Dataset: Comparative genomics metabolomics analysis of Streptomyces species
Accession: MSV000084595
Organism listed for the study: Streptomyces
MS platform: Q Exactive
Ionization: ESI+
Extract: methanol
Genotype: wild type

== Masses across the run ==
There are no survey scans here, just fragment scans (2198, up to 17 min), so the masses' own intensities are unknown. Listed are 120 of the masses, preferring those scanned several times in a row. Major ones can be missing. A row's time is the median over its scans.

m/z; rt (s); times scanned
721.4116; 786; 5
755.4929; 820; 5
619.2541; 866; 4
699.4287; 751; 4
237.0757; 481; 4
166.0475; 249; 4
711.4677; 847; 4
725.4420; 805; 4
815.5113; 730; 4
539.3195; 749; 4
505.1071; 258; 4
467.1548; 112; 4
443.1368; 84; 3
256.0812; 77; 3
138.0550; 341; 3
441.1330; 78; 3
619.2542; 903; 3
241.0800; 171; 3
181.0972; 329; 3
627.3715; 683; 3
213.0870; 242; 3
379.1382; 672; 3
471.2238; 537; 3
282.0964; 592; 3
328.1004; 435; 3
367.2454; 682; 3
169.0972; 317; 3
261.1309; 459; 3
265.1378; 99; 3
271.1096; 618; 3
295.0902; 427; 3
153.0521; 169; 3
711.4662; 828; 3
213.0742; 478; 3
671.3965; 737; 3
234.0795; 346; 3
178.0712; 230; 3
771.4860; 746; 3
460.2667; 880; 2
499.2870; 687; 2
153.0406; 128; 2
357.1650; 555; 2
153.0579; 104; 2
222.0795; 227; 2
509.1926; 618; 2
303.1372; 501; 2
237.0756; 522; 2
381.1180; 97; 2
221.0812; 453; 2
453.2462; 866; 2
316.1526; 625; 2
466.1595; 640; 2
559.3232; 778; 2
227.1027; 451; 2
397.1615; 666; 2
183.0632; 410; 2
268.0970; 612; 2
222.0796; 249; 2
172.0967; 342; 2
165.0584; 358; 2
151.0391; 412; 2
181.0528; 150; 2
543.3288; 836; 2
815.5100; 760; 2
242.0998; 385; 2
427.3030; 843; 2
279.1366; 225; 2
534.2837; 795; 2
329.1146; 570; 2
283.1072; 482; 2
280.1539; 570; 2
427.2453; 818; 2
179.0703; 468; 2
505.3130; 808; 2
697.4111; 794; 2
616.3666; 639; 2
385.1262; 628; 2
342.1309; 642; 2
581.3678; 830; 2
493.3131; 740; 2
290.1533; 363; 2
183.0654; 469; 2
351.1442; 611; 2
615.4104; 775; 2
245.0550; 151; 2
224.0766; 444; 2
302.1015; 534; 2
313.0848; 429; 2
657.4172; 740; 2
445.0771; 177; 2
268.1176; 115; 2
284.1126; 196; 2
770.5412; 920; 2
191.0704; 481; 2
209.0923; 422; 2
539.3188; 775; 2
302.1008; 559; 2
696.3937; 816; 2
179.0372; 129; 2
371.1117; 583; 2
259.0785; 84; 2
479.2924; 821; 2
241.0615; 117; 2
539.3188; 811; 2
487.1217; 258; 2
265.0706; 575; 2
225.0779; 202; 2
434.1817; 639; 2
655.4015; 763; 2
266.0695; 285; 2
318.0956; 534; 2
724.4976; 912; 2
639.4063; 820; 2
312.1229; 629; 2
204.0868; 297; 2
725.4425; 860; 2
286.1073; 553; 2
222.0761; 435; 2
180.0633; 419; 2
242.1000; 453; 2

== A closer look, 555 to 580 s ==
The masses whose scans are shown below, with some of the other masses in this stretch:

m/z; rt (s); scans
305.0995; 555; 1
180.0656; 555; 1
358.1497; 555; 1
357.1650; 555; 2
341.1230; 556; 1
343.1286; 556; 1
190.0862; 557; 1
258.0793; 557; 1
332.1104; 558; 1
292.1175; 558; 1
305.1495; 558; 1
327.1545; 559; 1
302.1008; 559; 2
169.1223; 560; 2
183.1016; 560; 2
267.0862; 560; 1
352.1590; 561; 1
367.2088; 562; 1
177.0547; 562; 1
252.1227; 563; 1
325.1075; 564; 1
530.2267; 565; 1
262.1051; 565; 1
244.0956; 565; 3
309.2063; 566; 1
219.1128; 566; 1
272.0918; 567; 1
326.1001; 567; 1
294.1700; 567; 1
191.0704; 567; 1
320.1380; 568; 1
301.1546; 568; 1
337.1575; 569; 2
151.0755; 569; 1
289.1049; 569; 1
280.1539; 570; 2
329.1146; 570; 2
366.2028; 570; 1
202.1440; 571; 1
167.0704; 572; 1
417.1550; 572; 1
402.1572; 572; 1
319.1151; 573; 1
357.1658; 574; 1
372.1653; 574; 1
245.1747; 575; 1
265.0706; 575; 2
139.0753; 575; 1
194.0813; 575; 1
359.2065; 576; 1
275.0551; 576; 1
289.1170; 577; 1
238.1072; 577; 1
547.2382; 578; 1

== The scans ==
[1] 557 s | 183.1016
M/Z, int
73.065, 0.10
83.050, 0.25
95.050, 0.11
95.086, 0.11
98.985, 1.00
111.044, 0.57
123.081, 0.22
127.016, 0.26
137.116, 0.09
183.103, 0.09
The ion is C10H15O3+. Confidence 0.99.

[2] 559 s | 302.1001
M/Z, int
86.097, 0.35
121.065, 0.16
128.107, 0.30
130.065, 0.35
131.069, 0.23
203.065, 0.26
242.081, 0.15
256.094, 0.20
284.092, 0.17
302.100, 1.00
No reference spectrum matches. Ranked ion formulas (unconfirmed): C9H21NO8P+ 0.56; C12H20N3O2S2+ 0.23; C14H15F3NO3+ 0.10. If right, neutral C9H20NO8P, [M+H]+. Losses from the precursor: C2H4O2 to 242.081. Small ions: 130.065 C9H8N+, 128.107 C7H14NO+, 121.065 C8H9O+, 86.097 C5H12N+.

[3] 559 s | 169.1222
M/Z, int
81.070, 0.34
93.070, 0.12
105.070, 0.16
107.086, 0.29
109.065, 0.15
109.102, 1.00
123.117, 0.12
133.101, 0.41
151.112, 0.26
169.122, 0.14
Assigned ions: 133.101 C10H13+, 109.102 C8H13+, 107.086 C8H11+, 81.070 C6H9+. Ion C10H17O2+, likely [M+H]+ of C10H16O2; structure open. Confidence 0.88.
Possible structures for C10H16O2 [M+H]+ (probability):
Jasmine lactone, CCC=CCC1CCCC(=O)O1: 0.07
UNII-X12NB2ST6R, CCC=CCCC1CCC(=O)O1: 0.04
something else: 0.89

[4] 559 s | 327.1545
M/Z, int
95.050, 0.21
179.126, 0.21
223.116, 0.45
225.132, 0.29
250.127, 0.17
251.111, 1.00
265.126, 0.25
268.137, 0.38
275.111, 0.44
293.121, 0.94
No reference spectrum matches. Formula: undetermined. Small ions: 95.050 C6H7O+.

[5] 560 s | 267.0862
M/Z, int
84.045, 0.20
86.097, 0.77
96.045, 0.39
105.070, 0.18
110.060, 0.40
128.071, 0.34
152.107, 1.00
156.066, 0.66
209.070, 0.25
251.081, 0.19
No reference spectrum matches. Formula: undetermined. Small ions: 156.066 C7H10NO3+, 128.071 C6H10NO2+, 110.060 C6H8NO+, 96.045 C5H6NO+, 86.097 C5H12N+.

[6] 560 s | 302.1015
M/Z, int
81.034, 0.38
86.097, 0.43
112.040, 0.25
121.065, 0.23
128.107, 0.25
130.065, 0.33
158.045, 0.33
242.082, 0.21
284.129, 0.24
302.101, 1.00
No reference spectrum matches. Ranked ion formulas (unconfirmed): C16H16NO5+ 0.80. If right, neutral C16H15NO5, [M+H]+. Losses from the precursor: C2H4O2 to 242.082. Small ions: 158.045 C6H8NO4+, 130.065 C9H8N+, 112.040 C5H6NO2+, 86.097 C5H12N+, 81.034 C5H5O+.

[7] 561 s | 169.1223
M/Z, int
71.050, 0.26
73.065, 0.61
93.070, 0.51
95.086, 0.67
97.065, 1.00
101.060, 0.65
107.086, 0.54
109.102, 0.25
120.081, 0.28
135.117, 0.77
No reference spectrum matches. Formula: undetermined. Losses from the precursor: C2H4O2 to 109.102, C5H8 to 101.060. Small ions: 135.117 C10H15+, 101.060 C5H9O2+, 97.065 C6H9O+, 95.086 C7H11+, 73.065 C4H9O+.

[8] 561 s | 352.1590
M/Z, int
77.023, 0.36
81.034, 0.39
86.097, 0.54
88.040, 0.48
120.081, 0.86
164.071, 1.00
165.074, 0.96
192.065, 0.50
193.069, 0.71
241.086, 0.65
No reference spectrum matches. Formula: undetermined. Small ions: 120.081 C8H10N+, 88.040 C3H6NO2+, 86.097 C5H12N+, 81.034 C5H5O+.

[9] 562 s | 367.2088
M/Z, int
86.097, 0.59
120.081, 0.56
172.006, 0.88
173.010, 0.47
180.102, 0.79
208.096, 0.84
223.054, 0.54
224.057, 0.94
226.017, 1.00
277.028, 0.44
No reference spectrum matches. Formula: undetermined. Small ions: 120.081 C8H10N+, 86.097 C5H12N+.

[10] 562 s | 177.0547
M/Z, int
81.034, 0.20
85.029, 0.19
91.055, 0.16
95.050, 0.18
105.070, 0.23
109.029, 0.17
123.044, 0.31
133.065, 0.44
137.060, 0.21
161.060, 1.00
Assigned ions: 133.065 C9H9O+, 123.044 C7H7O2+, 105.070 C8H9+, 81.034 C5H5O+. The ion is C10H9O3+. Confidence 1.00.

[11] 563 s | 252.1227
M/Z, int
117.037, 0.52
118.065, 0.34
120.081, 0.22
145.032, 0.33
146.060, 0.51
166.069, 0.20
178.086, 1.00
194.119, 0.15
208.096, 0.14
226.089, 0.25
Ion C13H18NO4+, likely [M+H]+ of C13H17NO4; structure open. Confidence 0.89.

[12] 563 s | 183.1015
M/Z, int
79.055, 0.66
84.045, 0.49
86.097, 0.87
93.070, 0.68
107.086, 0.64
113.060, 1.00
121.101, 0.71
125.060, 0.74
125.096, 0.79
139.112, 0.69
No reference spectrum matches. Formula: undetermined. Losses from the precursor: CO2 to 139.112. Small ions: 139.112 C9H15O+, 125.096 C8H13O+, 125.060 C7H9O2+, 121.101 C9H13+, 113.060 C6H9O2+.

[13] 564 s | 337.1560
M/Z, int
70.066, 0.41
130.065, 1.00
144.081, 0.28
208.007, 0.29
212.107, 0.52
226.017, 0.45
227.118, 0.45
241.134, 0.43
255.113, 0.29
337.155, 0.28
Reads as metal adduct ion. Confidence 0.57.

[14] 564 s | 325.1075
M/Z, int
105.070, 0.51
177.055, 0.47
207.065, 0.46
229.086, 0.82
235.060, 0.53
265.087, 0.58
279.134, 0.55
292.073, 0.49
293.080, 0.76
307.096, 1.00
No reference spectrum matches. Formula: undetermined. Losses from the precursor: C2H4O2 to 265.087. Small ions: 105.070 C8H9+.

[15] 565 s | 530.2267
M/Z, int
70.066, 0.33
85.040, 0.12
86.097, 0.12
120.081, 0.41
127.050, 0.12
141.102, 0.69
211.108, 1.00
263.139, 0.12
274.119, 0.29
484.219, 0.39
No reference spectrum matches. Ranked ion formulas (unconfirmed): C30H32N3O6+ 0.11. Small ions: 141.102 C7H13N2O+, 127.050 C5H7N2O2+, 120.081 C8H10N+, 85.040 C3H5N2O+, 70.066 C4H8N+.

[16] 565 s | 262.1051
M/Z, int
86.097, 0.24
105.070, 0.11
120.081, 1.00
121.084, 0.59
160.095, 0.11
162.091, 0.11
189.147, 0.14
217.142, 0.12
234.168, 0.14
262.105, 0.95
Ion C12H17NNaO4+, likely [M+Na]+ of C12H17NO4; structure open. Confidence 0.77.

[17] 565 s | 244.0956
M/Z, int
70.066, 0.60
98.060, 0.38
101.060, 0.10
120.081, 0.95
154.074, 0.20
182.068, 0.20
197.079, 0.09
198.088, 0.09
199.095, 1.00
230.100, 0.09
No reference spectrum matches. Formula: undetermined. Small ions: 120.081 C8H10N+, 101.060 C5H9O2+, 98.060 C5H8NO+, 70.066 C4H8N+.

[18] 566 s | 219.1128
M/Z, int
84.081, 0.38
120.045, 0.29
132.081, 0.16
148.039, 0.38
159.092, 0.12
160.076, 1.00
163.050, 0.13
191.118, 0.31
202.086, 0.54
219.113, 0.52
Fragment formulas: 202.086 C12H12NO2+, 160.076 C10H10NO+, 84.081 C5H10N+. Ion C12H15N2O2+, likely [M+H]+ of C12H14N2O2; structure open. Confidence 0.92.
Possible structures for C12H14N2O2 [M+H]+ (probability):
2-(1H-indol-3-ylmethylamino)propanoic acid, CC(NCc1c[nH]c2ccccc12)C(=O)O: 0.15
N-Acetylserotonin, CC(=O)NCCc1c[nH]c2ccc(O)cc12: 0.04
something else: 0.81

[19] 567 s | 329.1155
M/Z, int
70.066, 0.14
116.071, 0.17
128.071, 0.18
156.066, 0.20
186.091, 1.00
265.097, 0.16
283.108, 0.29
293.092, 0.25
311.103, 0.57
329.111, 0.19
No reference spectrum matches. Formula: undetermined. Small ions: 156.066 C7H10NO3+, 128.071 C6H10NO2+, 116.071 C5H10NO2+, 70.066 C4H8N+.

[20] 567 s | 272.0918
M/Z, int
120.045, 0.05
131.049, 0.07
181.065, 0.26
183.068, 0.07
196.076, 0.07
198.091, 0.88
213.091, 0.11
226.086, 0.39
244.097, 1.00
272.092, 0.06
Peaks explained: 244.097 C14H14NO3+, 198.091 C13H12NO+. The ion is C15H14NO4+. Confidence 0.99. Likely class: Carboxylic acids and derivatives.

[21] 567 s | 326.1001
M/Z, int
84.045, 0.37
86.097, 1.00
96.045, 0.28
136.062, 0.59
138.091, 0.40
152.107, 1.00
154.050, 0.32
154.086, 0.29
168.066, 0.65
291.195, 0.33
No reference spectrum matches. Ranked ion formulas (unconfirmed): C11H21NO8P+ 0.62; C16H17NNaO5+ 0.10. If right, neutral C11H20NO8P, [M+H]+. Small ions: 168.066 C8H10NO3+, 152.107 C9H14NO+, 138.091 C8H12NO+, 86.097 C5H12N+.

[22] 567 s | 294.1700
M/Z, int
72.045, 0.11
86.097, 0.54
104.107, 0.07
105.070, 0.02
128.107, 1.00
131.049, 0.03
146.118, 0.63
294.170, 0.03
The ion is C16H24NO4+. Confidence 0.94.

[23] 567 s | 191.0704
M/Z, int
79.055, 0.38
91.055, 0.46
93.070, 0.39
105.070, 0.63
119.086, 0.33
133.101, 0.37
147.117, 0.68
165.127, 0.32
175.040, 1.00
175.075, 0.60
Assigned product ions: 175.040 C10H7O3+, 105.070 C8H9+, 91.055 C7H7+. The ion is C11H11O3+. Confidence 1.00.

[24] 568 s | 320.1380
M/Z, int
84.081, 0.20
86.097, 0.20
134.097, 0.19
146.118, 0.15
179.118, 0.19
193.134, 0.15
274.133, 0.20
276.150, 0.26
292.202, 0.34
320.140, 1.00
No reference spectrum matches. Formula: undetermined. Losses from the precursor: CO2 to 276.150, CH2O2 to 274.133. Small ions: 146.118 C7H16NO2+, 134.097 C9H12N+, 86.097 C5H12N+, 84.081 C5H10N+.

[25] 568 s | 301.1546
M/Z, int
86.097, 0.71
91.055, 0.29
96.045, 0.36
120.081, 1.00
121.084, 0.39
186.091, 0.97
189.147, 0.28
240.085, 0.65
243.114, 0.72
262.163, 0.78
Tentative composition C17H21N2O3+. Confidence 0.69.

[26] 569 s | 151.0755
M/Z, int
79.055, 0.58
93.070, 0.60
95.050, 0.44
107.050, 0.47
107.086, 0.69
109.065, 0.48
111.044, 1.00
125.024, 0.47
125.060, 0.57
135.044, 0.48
Fragments: 111.044 C6H7O2+, 107.086 C8H11+, 93.070 C7H9+, 79.055 C6H7+. The ion is C9H11O2+. Confidence 1.00.

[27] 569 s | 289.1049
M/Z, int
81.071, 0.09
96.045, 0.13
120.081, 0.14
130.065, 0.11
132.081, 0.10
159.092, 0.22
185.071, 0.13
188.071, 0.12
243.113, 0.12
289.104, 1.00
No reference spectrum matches. Formula: undetermined. Small ions: 159.092 C10H11N2+, 132.081 C9H10N+, 130.065 C9H8N+, 120.081 C8H10N+, 96.045 C5H6NO+.

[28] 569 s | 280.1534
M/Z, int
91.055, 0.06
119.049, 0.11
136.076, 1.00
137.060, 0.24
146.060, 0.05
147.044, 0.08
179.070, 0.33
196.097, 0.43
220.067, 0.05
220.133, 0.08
Peaks explained: 196.097 C10H14NO3+, 179.070 C10H11O3+, 137.060 C8H9O2+, 136.076 C8H10NO+. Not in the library, but it fragments like 3-hydroxypentanoyl tyrosine (CCC(O)CC(=O)NC(Cc1ccc(O)cc1)C(=O)O) offset by -1.9793 = +CH2 -O. Ion C15H22NO4+, neutral C15H21NO4. The scaffold is a hypothesis.

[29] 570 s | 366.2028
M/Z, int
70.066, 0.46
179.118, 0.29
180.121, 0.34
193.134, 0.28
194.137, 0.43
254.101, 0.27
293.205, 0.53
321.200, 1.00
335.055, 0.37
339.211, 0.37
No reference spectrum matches. Formula: undetermined. Small ions: 70.066 C4H8N+.

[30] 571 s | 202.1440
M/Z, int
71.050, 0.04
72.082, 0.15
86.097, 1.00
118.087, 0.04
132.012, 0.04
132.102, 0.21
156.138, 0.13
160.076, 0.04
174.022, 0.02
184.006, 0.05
Ion C10H20NO3+, likely [M+H]+ of C10H19NO3; structure open. Confidence 0.95. Likely class: Carboxylic acids and derivatives.

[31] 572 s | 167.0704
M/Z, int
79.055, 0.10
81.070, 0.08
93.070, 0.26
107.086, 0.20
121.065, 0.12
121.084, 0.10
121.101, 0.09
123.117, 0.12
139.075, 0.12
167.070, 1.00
The ion is C9H11O3+. Confidence 1.00.

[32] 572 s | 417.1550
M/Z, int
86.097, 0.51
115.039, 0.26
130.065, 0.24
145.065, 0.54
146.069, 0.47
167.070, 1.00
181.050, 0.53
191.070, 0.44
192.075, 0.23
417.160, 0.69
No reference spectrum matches. Formula: undetermined. Small ions: 130.065 C9H8N+, 115.039 C5H7O3+, 86.097 C5H12N+.

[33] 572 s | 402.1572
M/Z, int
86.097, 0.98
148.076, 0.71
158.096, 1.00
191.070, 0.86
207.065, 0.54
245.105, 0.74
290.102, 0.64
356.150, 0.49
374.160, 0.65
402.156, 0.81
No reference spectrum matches. Formula: undetermined. Small ions: 158.096 C11H12N+, 86.097 C5H12N+.

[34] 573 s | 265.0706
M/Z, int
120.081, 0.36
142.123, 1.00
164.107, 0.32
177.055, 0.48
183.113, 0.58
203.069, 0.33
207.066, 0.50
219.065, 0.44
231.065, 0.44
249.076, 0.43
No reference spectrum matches. Formula: undetermined. Losses from the precursor: CH2O2 to 219.065.

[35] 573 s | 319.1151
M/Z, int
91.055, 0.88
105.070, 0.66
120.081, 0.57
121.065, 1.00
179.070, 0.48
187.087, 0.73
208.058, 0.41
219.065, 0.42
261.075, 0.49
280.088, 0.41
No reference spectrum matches. Formula: undetermined. Small ions: 121.065 C8H9O+, 120.081 C8H10N+, 105.070 C8H9+, 91.055 C7H7+.

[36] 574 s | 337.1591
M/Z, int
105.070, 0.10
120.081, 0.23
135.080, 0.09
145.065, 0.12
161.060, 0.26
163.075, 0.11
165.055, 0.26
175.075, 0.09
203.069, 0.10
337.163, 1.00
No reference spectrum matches. Formula: undetermined. Small ions: 135.080 C9H11O+, 120.081 C8H10N+, 105.070 C8H9+.

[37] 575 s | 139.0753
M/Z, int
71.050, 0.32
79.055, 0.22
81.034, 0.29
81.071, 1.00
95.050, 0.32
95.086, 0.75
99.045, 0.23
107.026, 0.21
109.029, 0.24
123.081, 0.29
The ion is C8H11O2+. Confidence 1.00.

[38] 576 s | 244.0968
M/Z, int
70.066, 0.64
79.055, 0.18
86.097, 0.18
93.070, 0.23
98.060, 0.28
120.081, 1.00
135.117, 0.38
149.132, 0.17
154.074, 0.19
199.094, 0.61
Tentative composition C14H14NO3+. This scan alone may not settle the call. Confidence 0.77.

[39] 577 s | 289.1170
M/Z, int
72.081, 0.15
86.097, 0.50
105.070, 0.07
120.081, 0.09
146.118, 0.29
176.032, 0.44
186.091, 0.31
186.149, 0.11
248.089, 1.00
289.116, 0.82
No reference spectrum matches. Formula: undetermined. Small ions: 146.118 C7H16NO2+, 120.081 C8H10N+, 105.070 C8H9+, 86.097 C5H12N+, 72.081 C4H10N+.

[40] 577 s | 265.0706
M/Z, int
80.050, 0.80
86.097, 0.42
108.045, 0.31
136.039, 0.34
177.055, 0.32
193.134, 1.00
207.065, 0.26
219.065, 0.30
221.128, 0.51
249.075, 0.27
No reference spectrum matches. Formula: undetermined. Losses from the precursor: CH2O2 to 219.065. Small ions: 108.045 C6H6NO+, 86.097 C5H12N+, 80.050 C5H6N+.

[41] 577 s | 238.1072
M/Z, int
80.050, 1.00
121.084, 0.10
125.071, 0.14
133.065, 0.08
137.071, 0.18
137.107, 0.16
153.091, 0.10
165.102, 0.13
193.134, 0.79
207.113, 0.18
Tentative composition C12H16NO4+. Some main peaks are unassigned, so the spectrum may be mixed.

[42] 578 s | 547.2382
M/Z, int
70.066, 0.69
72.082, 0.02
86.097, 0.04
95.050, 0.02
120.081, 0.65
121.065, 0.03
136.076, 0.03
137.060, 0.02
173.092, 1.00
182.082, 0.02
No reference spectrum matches. Formula: undetermined. Small ions: 173.092 C7H13N2O3+, 120.081 C8H10N+, 70.066 C4H8N+.

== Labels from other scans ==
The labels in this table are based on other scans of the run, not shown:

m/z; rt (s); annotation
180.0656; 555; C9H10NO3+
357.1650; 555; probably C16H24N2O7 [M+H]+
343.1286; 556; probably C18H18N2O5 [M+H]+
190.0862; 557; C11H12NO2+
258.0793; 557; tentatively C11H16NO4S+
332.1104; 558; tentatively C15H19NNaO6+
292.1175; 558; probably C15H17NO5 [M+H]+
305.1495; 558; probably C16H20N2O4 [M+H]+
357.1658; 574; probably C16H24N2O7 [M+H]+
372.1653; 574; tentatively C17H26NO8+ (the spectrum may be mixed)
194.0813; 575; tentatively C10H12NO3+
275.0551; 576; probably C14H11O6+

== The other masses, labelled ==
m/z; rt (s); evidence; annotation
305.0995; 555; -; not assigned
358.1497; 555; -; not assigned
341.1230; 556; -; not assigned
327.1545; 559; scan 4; not assigned
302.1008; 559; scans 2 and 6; not assigned
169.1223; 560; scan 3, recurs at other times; probably C10H16O2 [M+H]+ (perhaps background, or a peak's tail)
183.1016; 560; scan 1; C10H15O3+
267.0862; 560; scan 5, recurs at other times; not assigned (perhaps background, or a peak's tail)
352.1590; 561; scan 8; not assigned
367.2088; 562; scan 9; not assigned
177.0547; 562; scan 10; C10H9O3+
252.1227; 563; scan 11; probably C13H17NO4 [M+H]+
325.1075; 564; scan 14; not assigned
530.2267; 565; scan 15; not assigned
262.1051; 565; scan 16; probably C12H17NO4 [M+Na]+
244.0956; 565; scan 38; tentatively C14H14NO3+
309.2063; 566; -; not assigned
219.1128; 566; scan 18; probably C12H14N2O2 [M+H]+
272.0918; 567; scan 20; C15H14NO4+
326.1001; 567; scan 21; not assigned
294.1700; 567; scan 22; C16H24NO4+
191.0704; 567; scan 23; C11H11O3+
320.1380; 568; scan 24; not assigned
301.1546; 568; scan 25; tentatively C17H21N2O3+
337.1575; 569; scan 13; probably a metal adduct ion
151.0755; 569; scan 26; C9H11O2+
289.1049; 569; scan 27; not assigned
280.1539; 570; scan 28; C15H22NO4+
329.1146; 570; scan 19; not assigned
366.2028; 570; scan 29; not assigned
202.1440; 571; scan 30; probably C10H19NO3 [M+H]+
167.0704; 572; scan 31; C9H11O3+
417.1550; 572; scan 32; not assigned
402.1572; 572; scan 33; not assigned
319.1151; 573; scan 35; not assigned
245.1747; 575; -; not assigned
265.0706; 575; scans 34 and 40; not assigned
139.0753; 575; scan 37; C8H11O2+
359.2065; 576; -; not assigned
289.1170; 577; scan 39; not assigned
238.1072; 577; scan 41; tentatively C12H16NO4+ (the spectrum may be mixed)
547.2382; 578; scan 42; not assigned